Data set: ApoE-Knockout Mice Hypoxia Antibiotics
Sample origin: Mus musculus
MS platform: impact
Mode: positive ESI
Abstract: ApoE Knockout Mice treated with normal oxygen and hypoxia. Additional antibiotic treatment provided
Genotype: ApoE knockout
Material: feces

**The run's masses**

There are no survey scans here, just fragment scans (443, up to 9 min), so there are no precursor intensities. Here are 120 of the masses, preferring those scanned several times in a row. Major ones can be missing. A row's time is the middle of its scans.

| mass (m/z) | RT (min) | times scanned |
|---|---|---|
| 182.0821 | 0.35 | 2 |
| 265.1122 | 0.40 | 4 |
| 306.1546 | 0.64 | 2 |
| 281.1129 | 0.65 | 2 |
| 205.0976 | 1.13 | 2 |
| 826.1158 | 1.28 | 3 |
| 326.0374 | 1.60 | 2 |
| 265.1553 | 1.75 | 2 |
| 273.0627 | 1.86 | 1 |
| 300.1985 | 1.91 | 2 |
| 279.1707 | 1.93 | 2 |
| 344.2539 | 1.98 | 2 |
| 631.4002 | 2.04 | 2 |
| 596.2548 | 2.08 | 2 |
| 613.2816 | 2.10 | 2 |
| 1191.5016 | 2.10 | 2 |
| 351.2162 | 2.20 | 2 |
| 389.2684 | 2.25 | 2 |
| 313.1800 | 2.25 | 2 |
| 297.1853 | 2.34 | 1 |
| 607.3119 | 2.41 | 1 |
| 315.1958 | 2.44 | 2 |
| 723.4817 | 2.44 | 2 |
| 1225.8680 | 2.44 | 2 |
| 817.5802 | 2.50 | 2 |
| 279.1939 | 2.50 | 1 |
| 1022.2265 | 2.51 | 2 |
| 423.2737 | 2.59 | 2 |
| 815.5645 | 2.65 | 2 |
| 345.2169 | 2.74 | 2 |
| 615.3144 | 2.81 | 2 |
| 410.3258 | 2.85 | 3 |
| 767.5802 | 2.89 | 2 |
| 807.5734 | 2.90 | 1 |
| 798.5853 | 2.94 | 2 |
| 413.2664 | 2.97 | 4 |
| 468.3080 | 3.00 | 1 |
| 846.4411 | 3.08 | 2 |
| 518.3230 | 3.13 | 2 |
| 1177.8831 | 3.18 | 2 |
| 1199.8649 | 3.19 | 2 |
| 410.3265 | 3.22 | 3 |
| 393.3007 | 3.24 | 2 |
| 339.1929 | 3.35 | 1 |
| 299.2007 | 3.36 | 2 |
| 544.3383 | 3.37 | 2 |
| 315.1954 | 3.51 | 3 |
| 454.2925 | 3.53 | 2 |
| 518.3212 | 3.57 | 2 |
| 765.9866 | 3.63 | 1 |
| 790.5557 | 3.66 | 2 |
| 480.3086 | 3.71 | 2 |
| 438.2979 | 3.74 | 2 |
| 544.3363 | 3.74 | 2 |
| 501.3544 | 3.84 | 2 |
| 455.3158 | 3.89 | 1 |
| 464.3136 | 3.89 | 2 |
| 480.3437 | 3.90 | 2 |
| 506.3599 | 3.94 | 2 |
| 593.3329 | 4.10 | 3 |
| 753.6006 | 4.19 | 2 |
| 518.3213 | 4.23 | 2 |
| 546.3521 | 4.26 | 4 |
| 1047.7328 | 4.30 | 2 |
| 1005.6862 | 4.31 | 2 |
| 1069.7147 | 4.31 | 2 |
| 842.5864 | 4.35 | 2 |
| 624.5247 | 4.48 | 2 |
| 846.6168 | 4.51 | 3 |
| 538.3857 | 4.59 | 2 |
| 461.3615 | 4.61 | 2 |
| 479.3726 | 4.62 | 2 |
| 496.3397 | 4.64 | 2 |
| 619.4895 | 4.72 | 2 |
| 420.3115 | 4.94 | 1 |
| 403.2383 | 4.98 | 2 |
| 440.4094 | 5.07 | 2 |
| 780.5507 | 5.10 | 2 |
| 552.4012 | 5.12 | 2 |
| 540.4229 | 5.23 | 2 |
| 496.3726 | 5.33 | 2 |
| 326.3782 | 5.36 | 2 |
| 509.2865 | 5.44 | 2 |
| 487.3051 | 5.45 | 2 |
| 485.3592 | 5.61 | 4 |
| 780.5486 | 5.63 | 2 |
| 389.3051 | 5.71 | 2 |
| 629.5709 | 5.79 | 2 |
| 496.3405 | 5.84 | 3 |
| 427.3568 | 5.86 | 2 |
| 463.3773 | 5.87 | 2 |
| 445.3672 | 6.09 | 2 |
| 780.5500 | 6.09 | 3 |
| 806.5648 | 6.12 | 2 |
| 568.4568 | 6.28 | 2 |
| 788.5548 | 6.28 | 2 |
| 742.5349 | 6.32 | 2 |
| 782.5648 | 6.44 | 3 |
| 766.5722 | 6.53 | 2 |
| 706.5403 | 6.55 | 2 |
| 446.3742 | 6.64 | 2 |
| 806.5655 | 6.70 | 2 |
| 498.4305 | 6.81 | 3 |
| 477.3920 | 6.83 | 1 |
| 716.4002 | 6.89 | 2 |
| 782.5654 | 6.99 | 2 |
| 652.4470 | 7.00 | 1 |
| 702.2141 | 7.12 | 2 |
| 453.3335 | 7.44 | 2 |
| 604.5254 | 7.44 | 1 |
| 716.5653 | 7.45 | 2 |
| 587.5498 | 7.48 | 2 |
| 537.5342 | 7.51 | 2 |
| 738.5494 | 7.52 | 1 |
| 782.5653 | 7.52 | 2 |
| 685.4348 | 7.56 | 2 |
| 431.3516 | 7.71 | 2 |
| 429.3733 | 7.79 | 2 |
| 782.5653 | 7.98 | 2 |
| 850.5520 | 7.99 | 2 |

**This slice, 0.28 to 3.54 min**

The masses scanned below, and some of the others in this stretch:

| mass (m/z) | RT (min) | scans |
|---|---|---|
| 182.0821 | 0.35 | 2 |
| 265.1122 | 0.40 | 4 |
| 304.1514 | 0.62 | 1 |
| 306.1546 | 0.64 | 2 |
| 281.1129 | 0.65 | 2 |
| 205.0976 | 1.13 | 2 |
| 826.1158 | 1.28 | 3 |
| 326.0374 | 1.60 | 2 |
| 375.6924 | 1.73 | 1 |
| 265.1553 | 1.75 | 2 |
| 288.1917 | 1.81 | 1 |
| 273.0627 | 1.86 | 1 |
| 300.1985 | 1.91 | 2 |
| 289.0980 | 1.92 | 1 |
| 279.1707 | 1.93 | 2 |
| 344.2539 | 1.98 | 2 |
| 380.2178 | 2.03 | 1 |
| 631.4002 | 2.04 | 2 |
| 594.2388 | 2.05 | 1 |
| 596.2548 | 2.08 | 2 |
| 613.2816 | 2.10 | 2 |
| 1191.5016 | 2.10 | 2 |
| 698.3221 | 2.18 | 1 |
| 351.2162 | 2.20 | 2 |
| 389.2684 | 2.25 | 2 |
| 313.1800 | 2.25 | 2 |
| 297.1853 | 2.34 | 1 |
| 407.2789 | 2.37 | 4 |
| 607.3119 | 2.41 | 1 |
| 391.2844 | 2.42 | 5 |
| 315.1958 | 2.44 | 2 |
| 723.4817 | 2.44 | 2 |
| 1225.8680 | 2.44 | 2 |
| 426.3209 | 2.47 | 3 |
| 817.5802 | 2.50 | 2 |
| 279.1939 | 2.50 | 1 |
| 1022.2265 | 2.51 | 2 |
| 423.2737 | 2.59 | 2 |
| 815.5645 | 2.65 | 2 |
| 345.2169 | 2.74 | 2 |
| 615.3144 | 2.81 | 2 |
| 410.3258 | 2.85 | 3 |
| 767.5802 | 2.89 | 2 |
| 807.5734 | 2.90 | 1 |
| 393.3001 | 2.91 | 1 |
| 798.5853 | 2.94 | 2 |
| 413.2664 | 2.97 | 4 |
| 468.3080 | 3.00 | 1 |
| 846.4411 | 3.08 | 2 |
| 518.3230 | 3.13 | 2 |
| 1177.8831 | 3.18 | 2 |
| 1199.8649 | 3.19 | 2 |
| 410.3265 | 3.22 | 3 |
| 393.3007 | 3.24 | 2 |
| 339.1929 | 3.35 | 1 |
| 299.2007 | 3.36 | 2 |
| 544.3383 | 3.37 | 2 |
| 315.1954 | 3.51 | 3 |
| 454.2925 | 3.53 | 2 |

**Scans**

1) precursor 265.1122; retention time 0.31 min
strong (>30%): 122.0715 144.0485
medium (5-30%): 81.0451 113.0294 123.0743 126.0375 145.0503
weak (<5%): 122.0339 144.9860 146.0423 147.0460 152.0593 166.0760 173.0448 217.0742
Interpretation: [M]+ of C12H17N4OS. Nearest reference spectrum Thiamine, Cc1ncc(C[n+]2csc(CCO)c2C)c(=N)[nH]1; the fit is partial, so an isomer is as likely.
Annotated peaks:
  m/z 81.0451 C4H5N2+
  m/z 122.0715 C6H8N3+
  m/z 126.0375 C6H8NS+
  m/z 144.0485 C6H10NOS+

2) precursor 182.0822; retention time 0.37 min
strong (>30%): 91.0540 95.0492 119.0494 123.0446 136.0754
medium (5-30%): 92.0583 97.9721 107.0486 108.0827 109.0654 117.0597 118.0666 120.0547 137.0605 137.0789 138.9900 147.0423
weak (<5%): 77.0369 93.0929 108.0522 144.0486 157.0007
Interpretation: [M+H]+ of C9H11NO3. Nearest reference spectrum Tyrosine, NC(Cc1ccc(O)cc1)C(=O)O; the fit is partial, so an isomer is as likely.
Annotated peaks:
  m/z 91.0540 C7H7+ loss of C2H5NO3
  m/z 95.0492 C6H7O+ loss of C3H5NO2
  m/z 107.0486 C7H7O+ loss of C2H5NO2
  m/z 109.0654 C7H9O+ loss of C2H3NO2
  m/z 119.0494 C8H7O+ loss of CH5NO2
  m/z 123.0446 C7H7O2+ loss of C2H5NO
  m/z 136.0754 C8H10NO+ loss of CH2O2

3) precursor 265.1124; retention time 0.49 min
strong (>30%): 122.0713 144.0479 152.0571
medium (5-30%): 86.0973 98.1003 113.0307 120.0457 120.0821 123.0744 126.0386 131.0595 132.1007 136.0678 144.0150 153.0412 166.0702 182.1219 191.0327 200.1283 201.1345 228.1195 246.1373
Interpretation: Composition C12H17N4OS+; not identified further. (p = 0.98). Class: Diazines.
Annotated peaks:
  m/z 86.0973 C5H12N+
  m/z 120.0457 C7H6NO+
  m/z 120.0821 C8H10N+
  m/z 122.0713 C6H8N3+
  m/z 126.0386 C6H8NS+
  m/z 131.0595 C8H7N2+
  m/z 144.0479 C6H10NOS+
  m/z 166.0702 C9H12NS+ loss of C3H5N3O

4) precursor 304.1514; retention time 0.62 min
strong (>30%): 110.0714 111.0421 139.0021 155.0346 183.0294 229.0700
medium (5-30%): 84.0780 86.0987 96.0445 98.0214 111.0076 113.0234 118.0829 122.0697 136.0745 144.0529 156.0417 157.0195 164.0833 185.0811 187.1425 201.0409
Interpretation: No confident formula. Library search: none.

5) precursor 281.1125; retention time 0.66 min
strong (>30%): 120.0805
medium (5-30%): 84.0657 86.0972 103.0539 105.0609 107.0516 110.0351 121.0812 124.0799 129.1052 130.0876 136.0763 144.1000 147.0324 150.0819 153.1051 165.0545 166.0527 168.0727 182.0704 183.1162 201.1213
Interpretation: Likely formula C13H16N2O5 ([M+H]+, ion C13H17N2O5+). (p = 0.76).
Candidates for C13H16N2O5 [M+H]+, with the chance of each:
  44% H-phe-asp-oh, NC(Cc1ccccc1)C(=O)NC(CC(=O)O)C(=O)O
  10% Asp-Phe, NC(CC(=O)O)C(=O)NC(Cc1ccccc1)C(=O)O
  46% other
Annotated peaks:
  m/z 86.0972 C5H12N+
  m/z 103.0539 C8H7+
  m/z 120.0805 C8H10N+
  m/z 130.0876 C6H12NO2+
  m/z 136.0763 C8H10NO+
  m/z 165.0545 C9H9O3+

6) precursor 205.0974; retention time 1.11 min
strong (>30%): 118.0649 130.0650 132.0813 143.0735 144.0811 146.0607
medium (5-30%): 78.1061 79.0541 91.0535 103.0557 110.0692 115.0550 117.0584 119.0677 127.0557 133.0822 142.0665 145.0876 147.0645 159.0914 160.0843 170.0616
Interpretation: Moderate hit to Tryptophan, NC(Cc1c[nH]c2ccccc12)C(=O)O; C11H12N2O2 as [M+H]+. The formula is firmer than the structure.
Annotated peaks:
  m/z 91.0535 C7H7+
  m/z 103.0557 C8H7+
  m/z 115.0550 C9H7+ loss of C2H6N2O2
  m/z 118.0649 C8H8N+ loss of C3H5NO2
  m/z 127.0557 C10H7+ loss of CH6N2O2
  m/z 130.0650 C9H8N+ loss of C2H5NO2
  m/z 132.0813 C9H10N+ loss of C2H3NO2
  m/z 142.0665 C10H8N+ loss of CH5NO2
  m/z 144.0811 C10H10N+ loss of CH3NO2
  m/z 146.0607 C9H8NO+ loss of C2H5NO
  m/z 159.0914 C10H11N2+ loss of CH2O2
  m/z 170.0616 C11H8NO+ loss of H2O + NH3

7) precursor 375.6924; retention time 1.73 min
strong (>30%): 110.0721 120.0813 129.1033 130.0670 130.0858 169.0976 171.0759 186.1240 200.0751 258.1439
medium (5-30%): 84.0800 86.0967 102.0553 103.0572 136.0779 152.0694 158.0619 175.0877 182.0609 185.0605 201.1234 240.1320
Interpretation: Low-mass fragments fit 120.0813 C8H10N+, 102.0553 C4H8NO2+, 86.0967 C5H12N+, 84.0800 C5H10N+. No confident formula. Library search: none.

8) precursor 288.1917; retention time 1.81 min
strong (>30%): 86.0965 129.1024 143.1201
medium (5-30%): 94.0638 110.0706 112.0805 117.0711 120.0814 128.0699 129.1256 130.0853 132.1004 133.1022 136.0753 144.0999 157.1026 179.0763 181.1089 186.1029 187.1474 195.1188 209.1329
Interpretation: Low-mass fragments fit 133.1022 C10H13+, 120.0814 C8H10N+, 86.0965 C5H12N+. No confident formula. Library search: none.

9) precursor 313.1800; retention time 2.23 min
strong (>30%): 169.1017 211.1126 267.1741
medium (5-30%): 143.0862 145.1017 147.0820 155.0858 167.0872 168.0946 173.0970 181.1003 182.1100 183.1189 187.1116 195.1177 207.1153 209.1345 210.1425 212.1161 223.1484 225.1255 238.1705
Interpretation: Likely formula C20H24O3 ([M+H]+, ion C20H25O3+). (p = 0.86).
Candidates for C20H24O3 [M+H]+, with the chance of each:
  26% CCc1c(C)ccc2c1C(=O)CC1C3(C)CCCC21COC3=O
  8% C=C(C)c1ccc2c(c1)C(=O)CC1C(C)(C(=O)O)CCCC21C (in silico)
  4% CCc1c(C)ccc2c1C(=O)CC1C3(C)CCCC21OCC3=O
  62% other
Annotated peaks:
  m/z 143.0862 C11H11+
  m/z 145.1017 C11H13+
  m/z 147.0820 C10H11O+
  m/z 155.0858 C12H11+
  m/z 167.0872 C13H11+
  m/z 169.1017 C13H13+
  m/z 173.0970 C12H13O+
  m/z 181.1003 C14H13+
  m/z 183.1189 C14H15+
  m/z 187.1116 C13H15O+
  m/z 195.1177 C15H15+
  m/z 207.1153 C16H15+
  m/z 209.1345 C16H17+
  m/z 211.1126 C15H15O+
  m/z 223.1484 C17H19+ loss of C3H6O3
  m/z 267.1741 C19H23O+ loss of CH2O2

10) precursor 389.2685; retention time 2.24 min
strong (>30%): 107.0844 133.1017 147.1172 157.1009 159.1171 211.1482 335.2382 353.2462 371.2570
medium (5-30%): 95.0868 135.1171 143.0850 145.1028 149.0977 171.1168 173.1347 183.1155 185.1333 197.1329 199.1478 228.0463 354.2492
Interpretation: The ion is best explained as C24H37O4+.
Annotated peaks:
  m/z 95.0868 C7H11+
  m/z 107.0844 C8H11+
  m/z 133.1017 C10H13+
  m/z 135.1171 C10H15+
  m/z 143.0850 C11H11+
  m/z 145.1028 C11H13+
  m/z 147.1172 C11H15+
  m/z 149.0977 C10H13O+
  m/z 157.1009 C12H13+
  m/z 159.1171 C12H15+
  m/z 171.1168 C13H15+
  m/z 183.1155 C14H15+
  m/z 185.1333 C14H17+
  m/z 197.1329 C15H17+
  m/z 199.1478 C15H19+
  m/z 211.1482 C16H19+
  m/z 335.2382 C24H31O+ loss of 3 H2O
  m/z 353.2462 C24H33O2+ loss of 2 H2O
  m/z 371.2570 C24H35O3+ loss of H2O

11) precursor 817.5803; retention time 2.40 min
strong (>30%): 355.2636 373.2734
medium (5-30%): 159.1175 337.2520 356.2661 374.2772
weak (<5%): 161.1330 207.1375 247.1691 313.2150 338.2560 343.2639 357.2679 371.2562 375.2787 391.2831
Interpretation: Composition C48H81O10+; not identified further. (p = 1.00). Class: Steroids and steroid derivatives.
Annotated peaks:
  m/z 159.1175 C12H15+
  m/z 337.2520 C24H33O+
  m/z 355.2636 C24H35O2+
  m/z 373.2734 C24H37O3+

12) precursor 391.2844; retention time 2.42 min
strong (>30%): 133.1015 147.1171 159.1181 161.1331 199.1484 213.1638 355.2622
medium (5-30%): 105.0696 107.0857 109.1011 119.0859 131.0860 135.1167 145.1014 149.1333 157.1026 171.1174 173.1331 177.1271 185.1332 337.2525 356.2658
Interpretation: Composition C24H39O4+; not identified further. (p = 1.00).
Annotated peaks:
  m/z 105.0696 C8H9+
  m/z 107.0857 C8H11+
  m/z 109.1011 C8H13+
  m/z 119.0859 C9H11+
  m/z 131.0860 C10H11+
  m/z 133.1015 C10H13+
  m/z 135.1167 C10H15+
  m/z 145.1014 C11H13+
  m/z 147.1171 C11H15+
  m/z 149.1333 C11H17+
  m/z 157.1026 C12H13+
  m/z 159.1181 C12H15+
  m/z 161.1331 C12H17+
  m/z 171.1174 C13H15+
  m/z 173.1331 C13H17+
  m/z 177.1271 C12H17O+
  m/z 185.1332 C14H17+
  m/z 199.1484 C15H19+
  m/z 213.1638 C16H21+
  m/z 337.2525 C24H33O+ loss of 3 H2O
  m/z 355.2622 C24H35O2+ loss of 2 H2O

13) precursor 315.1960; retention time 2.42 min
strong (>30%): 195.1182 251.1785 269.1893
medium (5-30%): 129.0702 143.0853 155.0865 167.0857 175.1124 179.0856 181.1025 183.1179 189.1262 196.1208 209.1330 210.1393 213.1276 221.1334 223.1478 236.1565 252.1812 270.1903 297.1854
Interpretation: Composition C20H27O3+; not identified further. (p = 1.00).
Annotated peaks:
  m/z 129.0702 C10H9+
  m/z 143.0853 C11H11+
  m/z 155.0865 C12H11+
  m/z 167.0857 C13H11+
  m/z 175.1124 C12H15O+
  m/z 181.1025 C14H13+
  m/z 183.1179 C14H15+
  m/z 189.1262 C13H17O+
  m/z 195.1182 C15H15+
  m/z 209.1330 C16H17+
  m/z 213.1276 C15H17O+
  m/z 221.1334 C17H17+
  m/z 223.1478 C17H19+ loss of C3H8O3
  m/z 251.1785 C19H23+ loss of CH2O2 + H2O
  m/z 269.1893 C19H25O+ loss of CH2O2
  m/z 297.1854 C20H25O2+ loss of H2O

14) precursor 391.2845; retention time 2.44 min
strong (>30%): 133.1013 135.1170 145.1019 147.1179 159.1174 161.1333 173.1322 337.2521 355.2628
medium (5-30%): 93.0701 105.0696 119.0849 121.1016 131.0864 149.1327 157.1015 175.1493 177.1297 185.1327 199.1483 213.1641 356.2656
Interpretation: Composition C24H39O4+; not identified further. (p = 1.00).
Annotated peaks:
  m/z 93.0701 C7H9+
  m/z 105.0696 C8H9+
  m/z 119.0849 C9H11+
  m/z 121.1016 C9H13+
  m/z 131.0864 C10H11+
  m/z 133.1013 C10H13+
  m/z 135.1170 C10H15+
  m/z 145.1019 C11H13+
  m/z 147.1179 C11H15+
  m/z 149.1327 C11H17+
  m/z 157.1015 C12H13+
  m/z 159.1174 C12H15+
  m/z 161.1333 C12H17+
  m/z 173.1322 C13H17+
  m/z 175.1493 C13H19+
  m/z 185.1327 C14H17+
  m/z 199.1483 C15H19+
  m/z 213.1641 C16H21+
  m/z 337.2521 C24H33O+ loss of 3 H2O
  m/z 355.2628 C24H35O2+ loss of 2 H2O

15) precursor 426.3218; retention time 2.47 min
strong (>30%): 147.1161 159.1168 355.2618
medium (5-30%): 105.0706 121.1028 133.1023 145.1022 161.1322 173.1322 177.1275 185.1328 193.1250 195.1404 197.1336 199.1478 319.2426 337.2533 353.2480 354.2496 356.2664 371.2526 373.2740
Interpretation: Tentatively Muricholic acid, CC(CCC(=O)O)C1CCC2C3C(O)C(O)C4CC(O)CCC4(C)C3CCC12C (C24H40O5, [M+NH4]+). (p = 0.69).
Candidates for C24H40O5 [M+NH4]+, with the chance of each:
  69% Muricholic acid, CC(CCC(=O)O)C1CCC2C3C(O)C(O)C4CC(O)CCC4(C)C3CCC12C
  5% CC(CCC(=O)O)C1CCC2C3C(O)CC4CC(O)CCC4(C)C3C(O)CC12C
  26% other
Annotated peaks:
  m/z 105.0706 C8H9+
  m/z 121.1028 C9H13+
  m/z 133.1023 C10H13+
  m/z 145.1022 C11H13+
  m/z 147.1161 C11H15+
  m/z 159.1168 C12H15+
  m/z 161.1322 C12H17+
  m/z 173.1322 C13H17+
  m/z 177.1275 C12H17O+
  m/z 185.1328 C14H17+
  m/z 195.1404 C12H19O2+
  m/z 197.1336 C15H17+
  m/z 199.1478 C15H19+
  m/z 337.2533 C24H33O+
  m/z 355.2618 C24H35O2+
  m/z 373.2740 C24H37O3+ loss of 2 H2O + NH3

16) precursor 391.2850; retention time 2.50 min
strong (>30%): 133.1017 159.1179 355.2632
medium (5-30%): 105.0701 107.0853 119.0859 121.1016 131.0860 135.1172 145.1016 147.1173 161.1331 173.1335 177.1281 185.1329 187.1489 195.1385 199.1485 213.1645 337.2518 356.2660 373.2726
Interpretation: Elutes with scan 15, and the two masses fit one molecule, C24H40O5, as [M+NH4]+ there and [M+H-H2O]+ here. That would make the ion C24H39O4+.
Annotated peaks:
  m/z 105.0701 C8H9+
  m/z 107.0853 C8H11+
  m/z 119.0859 C9H11+
  m/z 121.1016 C9H13+
  m/z 131.0860 C10H11+
  m/z 133.1017 C10H13+
  m/z 135.1172 C10H15+
  m/z 145.1016 C11H13+
  m/z 147.1173 C11H15+
  m/z 159.1179 C12H15+
  m/z 161.1331 C12H17+
  m/z 173.1335 C13H17+
  m/z 177.1281 C12H17O+
  m/z 185.1329 C14H17+
  m/z 187.1489 C14H19+
  m/z 195.1385 C12H19O2+
  m/z 199.1485 C15H19+
  m/z 213.1645 C16H21+
  m/z 337.2518 C24H33O+ loss of 3 H2O
  m/z 355.2632 C24H35O2+ loss of 2 H2O
  m/z 373.2726 C24H37O3+ loss of H2O

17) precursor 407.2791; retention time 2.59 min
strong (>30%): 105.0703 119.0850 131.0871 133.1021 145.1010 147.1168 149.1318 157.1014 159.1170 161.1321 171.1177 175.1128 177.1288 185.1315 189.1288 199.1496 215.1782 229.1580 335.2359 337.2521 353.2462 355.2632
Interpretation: Composition C24H39O5+; not identified further. (p = 1.00).
Annotated peaks:
  m/z 105.0703 C8H9+
  m/z 119.0850 C9H11+
  m/z 131.0871 C10H11+
  m/z 133.1021 C10H13+
  m/z 145.1010 C11H13+
  m/z 147.1168 C11H15+
  m/z 149.1318 C11H17+
  m/z 157.1014 C12H13+
  m/z 159.1170 C12H15+
  m/z 161.1321 C12H17+
  m/z 171.1177 C13H15+
  m/z 175.1128 C12H15O+
  m/z 177.1288 C12H17O+
  m/z 185.1315 C14H17+
  m/z 189.1288 C13H17O+
  m/z 199.1496 C15H19+
  m/z 215.1782 C16H23+
  m/z 229.1580 C16H21O+
  m/z 335.2359 C24H31O+
  m/z 353.2462 C24H33O2+ loss of 3 H2O

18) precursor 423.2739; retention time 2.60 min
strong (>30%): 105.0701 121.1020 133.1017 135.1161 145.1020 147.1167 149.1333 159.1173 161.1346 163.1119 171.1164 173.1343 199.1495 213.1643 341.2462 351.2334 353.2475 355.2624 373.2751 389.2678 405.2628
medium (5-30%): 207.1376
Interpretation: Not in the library, but it fragments like a known compound (CC(CCC(=O)O)C1CCC2C3C(O)CC4CC(=O)CCC4(C)C3CCC12C) offset by +31.9898 = +O2. Likely C24H38O6, observed as [M+H]+. The formula is firmer than the structure.
Annotated peaks:
  m/z 105.0701 C8H9+
  m/z 121.1020 C9H13+
  m/z 133.1017 C10H13+
  m/z 135.1161 C10H15+
  m/z 145.1020 C11H13+
  m/z 147.1167 C11H15+
  m/z 149.1333 C11H17+
  m/z 159.1173 C12H15+
  m/z 163.1119 C11H15O+
  m/z 171.1164 C13H15+
  m/z 173.1343 C13H17+
  m/z 199.1495 C15H19+
  m/z 207.1376 C13H19O2+
  m/z 213.1643 C16H21+
  m/z 351.2334 C24H31O2+
  m/z 405.2628 C24H37O5+ loss of H2O

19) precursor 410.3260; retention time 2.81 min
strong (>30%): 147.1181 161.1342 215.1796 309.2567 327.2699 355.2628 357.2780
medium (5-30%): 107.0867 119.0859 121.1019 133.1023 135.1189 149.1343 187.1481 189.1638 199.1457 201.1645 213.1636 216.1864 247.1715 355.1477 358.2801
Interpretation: [M+NH4]+ of C24H40O4; probably ChenoDeoxyCholic acid, CC(CCC(=O)O)C1CCC2C3C(O)CC4CC(O)CCC4(C)C3CCC12C or a near isomer. (p = 0.89).
Annotated peaks:
  m/z 107.0867 C8H11+
  m/z 119.0859 C9H11+
  m/z 121.1019 C9H13+
  m/z 133.1023 C10H13+
  m/z 147.1181 C11H15+
  m/z 149.1343 C11H17+
  m/z 161.1342 C12H17+
  m/z 187.1481 C14H19+
  m/z 189.1638 C14H21+
  m/z 201.1645 C15H21+
  m/z 213.1636 C16H21+
  m/z 215.1796 C16H23+
  m/z 309.2567 C23H33+
  m/z 327.2699 C23H35O+
  m/z 357.2780 C24H37O2+ loss of 2 H2O + NH3

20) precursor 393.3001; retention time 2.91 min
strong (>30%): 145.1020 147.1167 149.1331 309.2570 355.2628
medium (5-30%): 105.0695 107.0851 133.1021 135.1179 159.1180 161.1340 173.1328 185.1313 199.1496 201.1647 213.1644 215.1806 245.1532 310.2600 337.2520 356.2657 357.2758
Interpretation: Appears at about the same time as scan 19, and together they fit one molecule, C24H40O4, as [M+NH4]+ there and [M+H]+ here. From this scan alone: [M+H]+ of C24H40O4; a weak lead is Deoxycholic acid, CC(CCC(=O)O)C1CCC2C3CCC4CC(O)CCC4(C)C3CC(O)C12C or something close to it. (p = 0.57). Class: Steroids and steroid derivatives.
Candidates for C24H40O4 [M+H]+, with the chance of each:
  16% Deoxycholic acid, CC(CCC(=O)O)C1CCC2C3CCC4CC(O)CCC4(C)C3CC(O)C12C
  4% Isodeoxycholic acid, CC(CCC(=O)O)C1CCC2C3C(O)CC4CCCCC4(C)C3CC(O)C12C
  80% other
Annotated peaks:
  m/z 105.0695 C8H9+
  m/z 107.0851 C8H11+
  m/z 133.1021 C10H13+
  m/z 135.1179 C10H15+
  m/z 145.1020 C11H13+
  m/z 147.1167 C11H15+
  m/z 149.1331 C11H17+
  m/z 159.1180 C12H15+
  m/z 161.1340 C12H17+
  m/z 173.1328 C13H17+
  m/z 185.1313 C14H17+
  m/z 199.1496 C15H19+
  m/z 201.1647 C15H21+
  m/z 213.1644 C16H21+
  m/z 215.1806 C16H23+
  m/z 309.2570 C23H33+

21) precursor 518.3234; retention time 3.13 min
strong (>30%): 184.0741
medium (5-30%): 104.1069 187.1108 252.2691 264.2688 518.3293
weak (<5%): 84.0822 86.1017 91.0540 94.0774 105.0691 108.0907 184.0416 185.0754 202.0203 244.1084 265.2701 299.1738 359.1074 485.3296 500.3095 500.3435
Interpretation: lysophosphatidylcholine; LPC 18:3; C26H48NO7P; [M+H]+.
Annotated peaks:
  m/z 84.0822 C5H10N+
  m/z 91.0540 C7H7+
  m/z 104.1069 C5H14NO+
  m/z 184.0416 C11H6NO2+
  m/z 184.0741 C5H15NO4P+
  m/z 187.1108 C13H15O+
  m/z 252.2691 C17H34N+
  m/z 264.2688 C18H34N+
  m/z 518.3293 precursor

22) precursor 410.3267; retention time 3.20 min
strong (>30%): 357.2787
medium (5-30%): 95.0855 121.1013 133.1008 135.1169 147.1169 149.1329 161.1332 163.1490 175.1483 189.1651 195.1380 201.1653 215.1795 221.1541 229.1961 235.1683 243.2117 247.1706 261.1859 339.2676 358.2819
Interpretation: Level 3: C24H40O4 | [M+NH4]+ | Deoxycholic acid or isomer | CC(CCC(=O)O)C1CCC2C3CCC4CC(O)CCC4(C)C3CC(O)C12C Ambiguous: ChenoDeoxyCholic acid (CC(CCC(=O)O)C1CCC2C3C(O)CC4CC(O)CCC4(C)C3CCC12C) fits too.
Annotated peaks:
  m/z 95.0855 C7H11+
  m/z 121.1013 C9H13+
  m/z 133.1008 C10H13+
  m/z 135.1169 C10H15+
  m/z 147.1169 C11H15+
  m/z 149.1329 C11H17+
  m/z 161.1332 C12H17+
  m/z 163.1490 C12H19+
  m/z 175.1483 C13H19+
  m/z 189.1651 C14H21+
  m/z 195.1380 C12H19O2+
  m/z 201.1653 C15H21+
  m/z 215.1795 C16H23+
  m/z 221.1541 C14H21O2+
  m/z 339.2676 C24H35O+
  m/z 357.2787 C24H37O2+ loss of 2 H2O + NH3

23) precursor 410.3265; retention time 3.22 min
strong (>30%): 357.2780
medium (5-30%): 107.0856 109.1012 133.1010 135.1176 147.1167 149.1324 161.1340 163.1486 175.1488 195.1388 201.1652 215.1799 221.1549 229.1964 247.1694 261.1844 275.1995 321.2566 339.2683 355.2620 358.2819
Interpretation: Level 3: C24H40O4 | [M+NH4]+ | Deoxycholic acid or isomer | CC(CCC(=O)O)C1CCC2C3CCC4CC(O)CCC4(C)C3CC(O)C12C Ambiguous: ChenoDeoxyCholic acid (CC(CCC(=O)O)C1CCC2C3C(O)CC4CC(O)CCC4(C)C3CCC12C) fits too.
Annotated peaks:
  m/z 107.0856 C8H11+
  m/z 109.1012 C8H13+
  m/z 133.1010 C10H13+
  m/z 135.1176 C10H15+
  m/z 147.1167 C11H15+
  m/z 149.1324 C11H17+
  m/z 161.1340 C12H17+
  m/z 163.1486 C12H19+
  m/z 175.1488 C13H19+
  m/z 195.1388 C12H19O2+
  m/z 201.1652 C15H21+
  m/z 215.1799 C16H23+
  m/z 221.1549 C14H21O2+
  m/z 321.2566 C24H33+
  m/z 339.2683 C24H35O+
  m/z 357.2780 C24H37O2+ loss of 2 H2O + NH3

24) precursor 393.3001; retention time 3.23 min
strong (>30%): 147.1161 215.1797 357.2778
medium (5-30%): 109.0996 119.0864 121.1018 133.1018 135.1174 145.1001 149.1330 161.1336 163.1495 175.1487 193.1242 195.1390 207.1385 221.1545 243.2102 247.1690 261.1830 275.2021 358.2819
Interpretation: Elutes with scan 22, and the two masses fit one molecule, C24H40O4, as [M+NH4]+ there and [M+H]+ here. [M+H]+ of C24H40O4; a weak lead is Deoxycholic acid, CC(CCC(=O)O)C1CCC2C3CCC4CC(O)CCC4(C)C3CC(O)C12C or something close to it. (p = 0.69). Class: Steroids and steroid derivatives.
Candidates for C24H40O4 [M+H]+, with the chance of each:
  37% Deoxycholic acid, CC(CCC(=O)O)C1CCC2C3CCC4CC(O)CCC4(C)C3CC(O)C12C
  11% Hyodeoxycholic acid, CC(CCC(=O)O)C1CCC2C3CC(O)C4CC(O)CCC4(C)C3CCC12C
  11% ChenoDeoxyCholic acid, CC(CCC(=O)O)C1CCC2C3C(O)CC4CC(O)CCC4(C)C3CCC12C
  4% CC(CCC(=O)O)C1CCC2C3CCC4CC(O)CCC4(C)C3C(O)CC12C
  37% other
Annotated peaks:
  m/z 119.0864 C9H11+
  m/z 121.1018 C9H13+
  m/z 133.1018 C10H13+
  m/z 135.1174 C10H15+
  m/z 145.1001 C11H13+
  m/z 147.1161 C11H15+
  m/z 149.1330 C11H17+
  m/z 161.1336 C12H17+
  m/z 163.1495 C12H19+
  m/z 175.1487 C13H19+
  m/z 193.1242 C12H17O2+
  m/z 195.1390 C12H19O2+
  m/z 207.1385 C13H19O2+
  m/z 215.1797 C16H23+
  m/z 221.1545 C14H21O2+
  m/z 243.2102 C18H27+
  m/z 247.1690 C16H23O2+
  m/z 261.1830 C17H25O2+
  m/z 275.2021 C18H27O2+
  m/z 357.2778 C24H37O2+ loss of 2 H2O

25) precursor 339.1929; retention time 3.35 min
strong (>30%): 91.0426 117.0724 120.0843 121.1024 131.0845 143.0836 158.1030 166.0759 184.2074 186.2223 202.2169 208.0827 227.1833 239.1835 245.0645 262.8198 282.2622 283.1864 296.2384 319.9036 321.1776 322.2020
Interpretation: Composition C20H28NaO3+; not identified further. This ion alone may not settle the call. Some main peaks are unassigned, so the spectrum may be mixed.

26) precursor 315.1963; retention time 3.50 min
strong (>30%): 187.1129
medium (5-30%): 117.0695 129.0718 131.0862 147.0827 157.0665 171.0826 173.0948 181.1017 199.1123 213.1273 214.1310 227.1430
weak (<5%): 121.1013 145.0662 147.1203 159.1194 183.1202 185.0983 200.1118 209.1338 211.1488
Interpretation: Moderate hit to 1,4a-dimethyl-9-oxo-7-propan-2-yl-3,4,10,10a-tetrahydro-2H-phenanthrene-1-carboxylic acid, CC(C)c1ccc2c(c1)C(=O)CC1C(C)(C(=O)O)CCCC21C; C20H26O3 as [M+H]+. The formula is firmer than the structure.
Annotated peaks:
  m/z 117.0695 C9H9+
  m/z 129.0718 C10H9+
  m/z 131.0862 C10H11+
  m/z 145.0662 C10H9O+
  m/z 157.0665 C11H9O+
  m/z 173.0948 C12H13O+
  m/z 181.1017 C14H13+
  m/z 185.0983 C13H13O+
  m/z 187.1129 C13H15O+
  m/z 199.1123 C14H15O+
  m/z 209.1338 C16H17+
  m/z 213.1273 C15H17O+
  m/z 227.1430 C16H19O+ loss of C4H8O2

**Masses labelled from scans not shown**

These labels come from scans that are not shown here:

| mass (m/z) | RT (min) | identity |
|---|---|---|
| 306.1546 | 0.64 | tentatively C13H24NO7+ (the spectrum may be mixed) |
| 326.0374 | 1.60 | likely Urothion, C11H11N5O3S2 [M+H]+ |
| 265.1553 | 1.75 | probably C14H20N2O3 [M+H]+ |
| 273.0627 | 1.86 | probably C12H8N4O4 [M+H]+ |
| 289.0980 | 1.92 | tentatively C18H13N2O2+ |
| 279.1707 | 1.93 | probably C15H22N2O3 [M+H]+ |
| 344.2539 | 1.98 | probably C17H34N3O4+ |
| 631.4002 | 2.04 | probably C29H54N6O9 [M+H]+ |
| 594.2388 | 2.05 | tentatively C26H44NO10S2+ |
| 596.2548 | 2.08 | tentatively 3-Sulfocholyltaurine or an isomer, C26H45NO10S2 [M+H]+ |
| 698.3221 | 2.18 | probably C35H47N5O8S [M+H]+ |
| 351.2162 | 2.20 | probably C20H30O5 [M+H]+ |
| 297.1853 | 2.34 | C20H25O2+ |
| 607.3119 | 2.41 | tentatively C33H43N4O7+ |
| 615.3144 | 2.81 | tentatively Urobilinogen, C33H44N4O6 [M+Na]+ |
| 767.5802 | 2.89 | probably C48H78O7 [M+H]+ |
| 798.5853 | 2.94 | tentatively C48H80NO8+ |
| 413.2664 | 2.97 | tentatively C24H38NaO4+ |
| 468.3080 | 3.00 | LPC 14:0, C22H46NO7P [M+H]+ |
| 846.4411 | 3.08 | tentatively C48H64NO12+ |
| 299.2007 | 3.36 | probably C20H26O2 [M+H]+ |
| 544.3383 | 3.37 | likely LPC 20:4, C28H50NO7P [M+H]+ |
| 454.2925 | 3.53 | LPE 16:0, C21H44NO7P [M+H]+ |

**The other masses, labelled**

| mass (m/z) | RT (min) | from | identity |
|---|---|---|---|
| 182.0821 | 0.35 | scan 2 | tentatively Tyrosine or an isomer, C9H11NO3 [M+H]+ |
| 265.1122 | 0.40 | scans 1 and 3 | tentatively Thiamine or an isomer, C12H17N4OS [M]+ |
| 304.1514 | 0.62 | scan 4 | unlabelled |
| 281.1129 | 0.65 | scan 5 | probably C13H16N2O5 [M+H]+ |
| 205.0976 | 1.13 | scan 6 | tentatively Tryptophan or an isomer, C11H12N2O2 [M+H]+ |
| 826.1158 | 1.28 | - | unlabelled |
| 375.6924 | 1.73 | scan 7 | unlabelled |
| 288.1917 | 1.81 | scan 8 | unlabelled |
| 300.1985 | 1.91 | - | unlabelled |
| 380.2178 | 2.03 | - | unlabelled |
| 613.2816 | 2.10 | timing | probably [M+NH4]+ of the molecule that gives 596.2548 (tentatively 3-Sulfocholyltaurine or an isomer) |
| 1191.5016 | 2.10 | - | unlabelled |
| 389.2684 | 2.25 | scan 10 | C24H37O4+ |
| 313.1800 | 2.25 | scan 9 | probably C20H24O3 [M+H]+ |
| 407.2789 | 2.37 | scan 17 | C24H39O5+ |
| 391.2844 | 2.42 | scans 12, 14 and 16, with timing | probably [M+H-H2O]+ of the molecule that gives 426.3209 (tentatively Muricholic acid) |
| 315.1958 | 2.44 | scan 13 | C20H27O3+ |
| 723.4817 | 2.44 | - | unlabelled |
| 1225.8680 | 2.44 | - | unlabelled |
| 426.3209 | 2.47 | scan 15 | tentatively Muricholic acid, C24H40O5 [M+NH4]+ |
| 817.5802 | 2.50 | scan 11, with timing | probably [2M+H]+ of the molecule that gives 426.3209 (tentatively Muricholic acid) |
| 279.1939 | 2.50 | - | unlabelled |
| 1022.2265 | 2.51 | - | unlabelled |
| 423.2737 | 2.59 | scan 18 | probably C24H38O6 [M+H]+ |
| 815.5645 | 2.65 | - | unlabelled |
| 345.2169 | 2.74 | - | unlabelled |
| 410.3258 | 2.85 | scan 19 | likely ChenoDeoxyCholic acid or an isomer, C24H40O4 [M+NH4]+ |
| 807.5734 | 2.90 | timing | probably [2M+Na]+ of the molecule that gives 410.3258 (likely ChenoDeoxyCholic acid or an isomer) |
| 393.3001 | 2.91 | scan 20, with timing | tentatively Deoxycholic acid or an isomer, C24H40O4 [M+H]+, though it may just be [M+H]+ of the molecule that gives 410.3258 (likely ChenoDeoxyCholic acid or an isomer) |
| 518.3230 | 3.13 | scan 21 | LPC 18:3, C26H48NO7P [M+H]+ |
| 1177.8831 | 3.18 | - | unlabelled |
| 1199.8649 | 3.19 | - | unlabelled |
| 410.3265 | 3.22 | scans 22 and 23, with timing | probably [M+NH4]+ of the molecule that gives 393.3007 (tentatively Deoxycholic acid or an isomer) |
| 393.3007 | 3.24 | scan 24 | tentatively Deoxycholic acid or an isomer, C24H40O4 [M+H]+ |
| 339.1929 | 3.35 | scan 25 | probably C20H28NaO3+ (the spectrum may be mixed) |
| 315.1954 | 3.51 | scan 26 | tentatively 1,4a-dimethyl-9-oxo-7-propan-2-yl-3,4,10,10a-tetrahydro-2H-phenanthrene-1-carboxylic acid or an isomer, C20H26O3 [M+H]+ |

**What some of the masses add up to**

- At 2.08 min, 2 masses probably come from one molecule, tentatively 3-Sulfocholyltaurine or an isomer (C26H45NO10S2): 596.2548 [M+H]+ and 613.2816 [M+NH4]+.
- At 2.47 min, 3 masses probably come from one molecule, tentatively Muricholic acid (C24H40O5): 426.3209 [M+NH4]+, 391.2844 [M+H-H2O]+ and 817.5802 [2M+H]+.
- At 2.85 min, 2 masses probably come from one molecule, likely ChenoDeoxyCholic acid or an isomer (C24H40O4): 410.3258 [M+NH4]+ and 807.5734 [2M+Na]+.
- At 3.24 min, 2 masses probably come from one molecule, tentatively Deoxycholic acid or an isomer (C24H40O4): 393.3007 [M+H]+ and 410.3265 [M+NH4]+.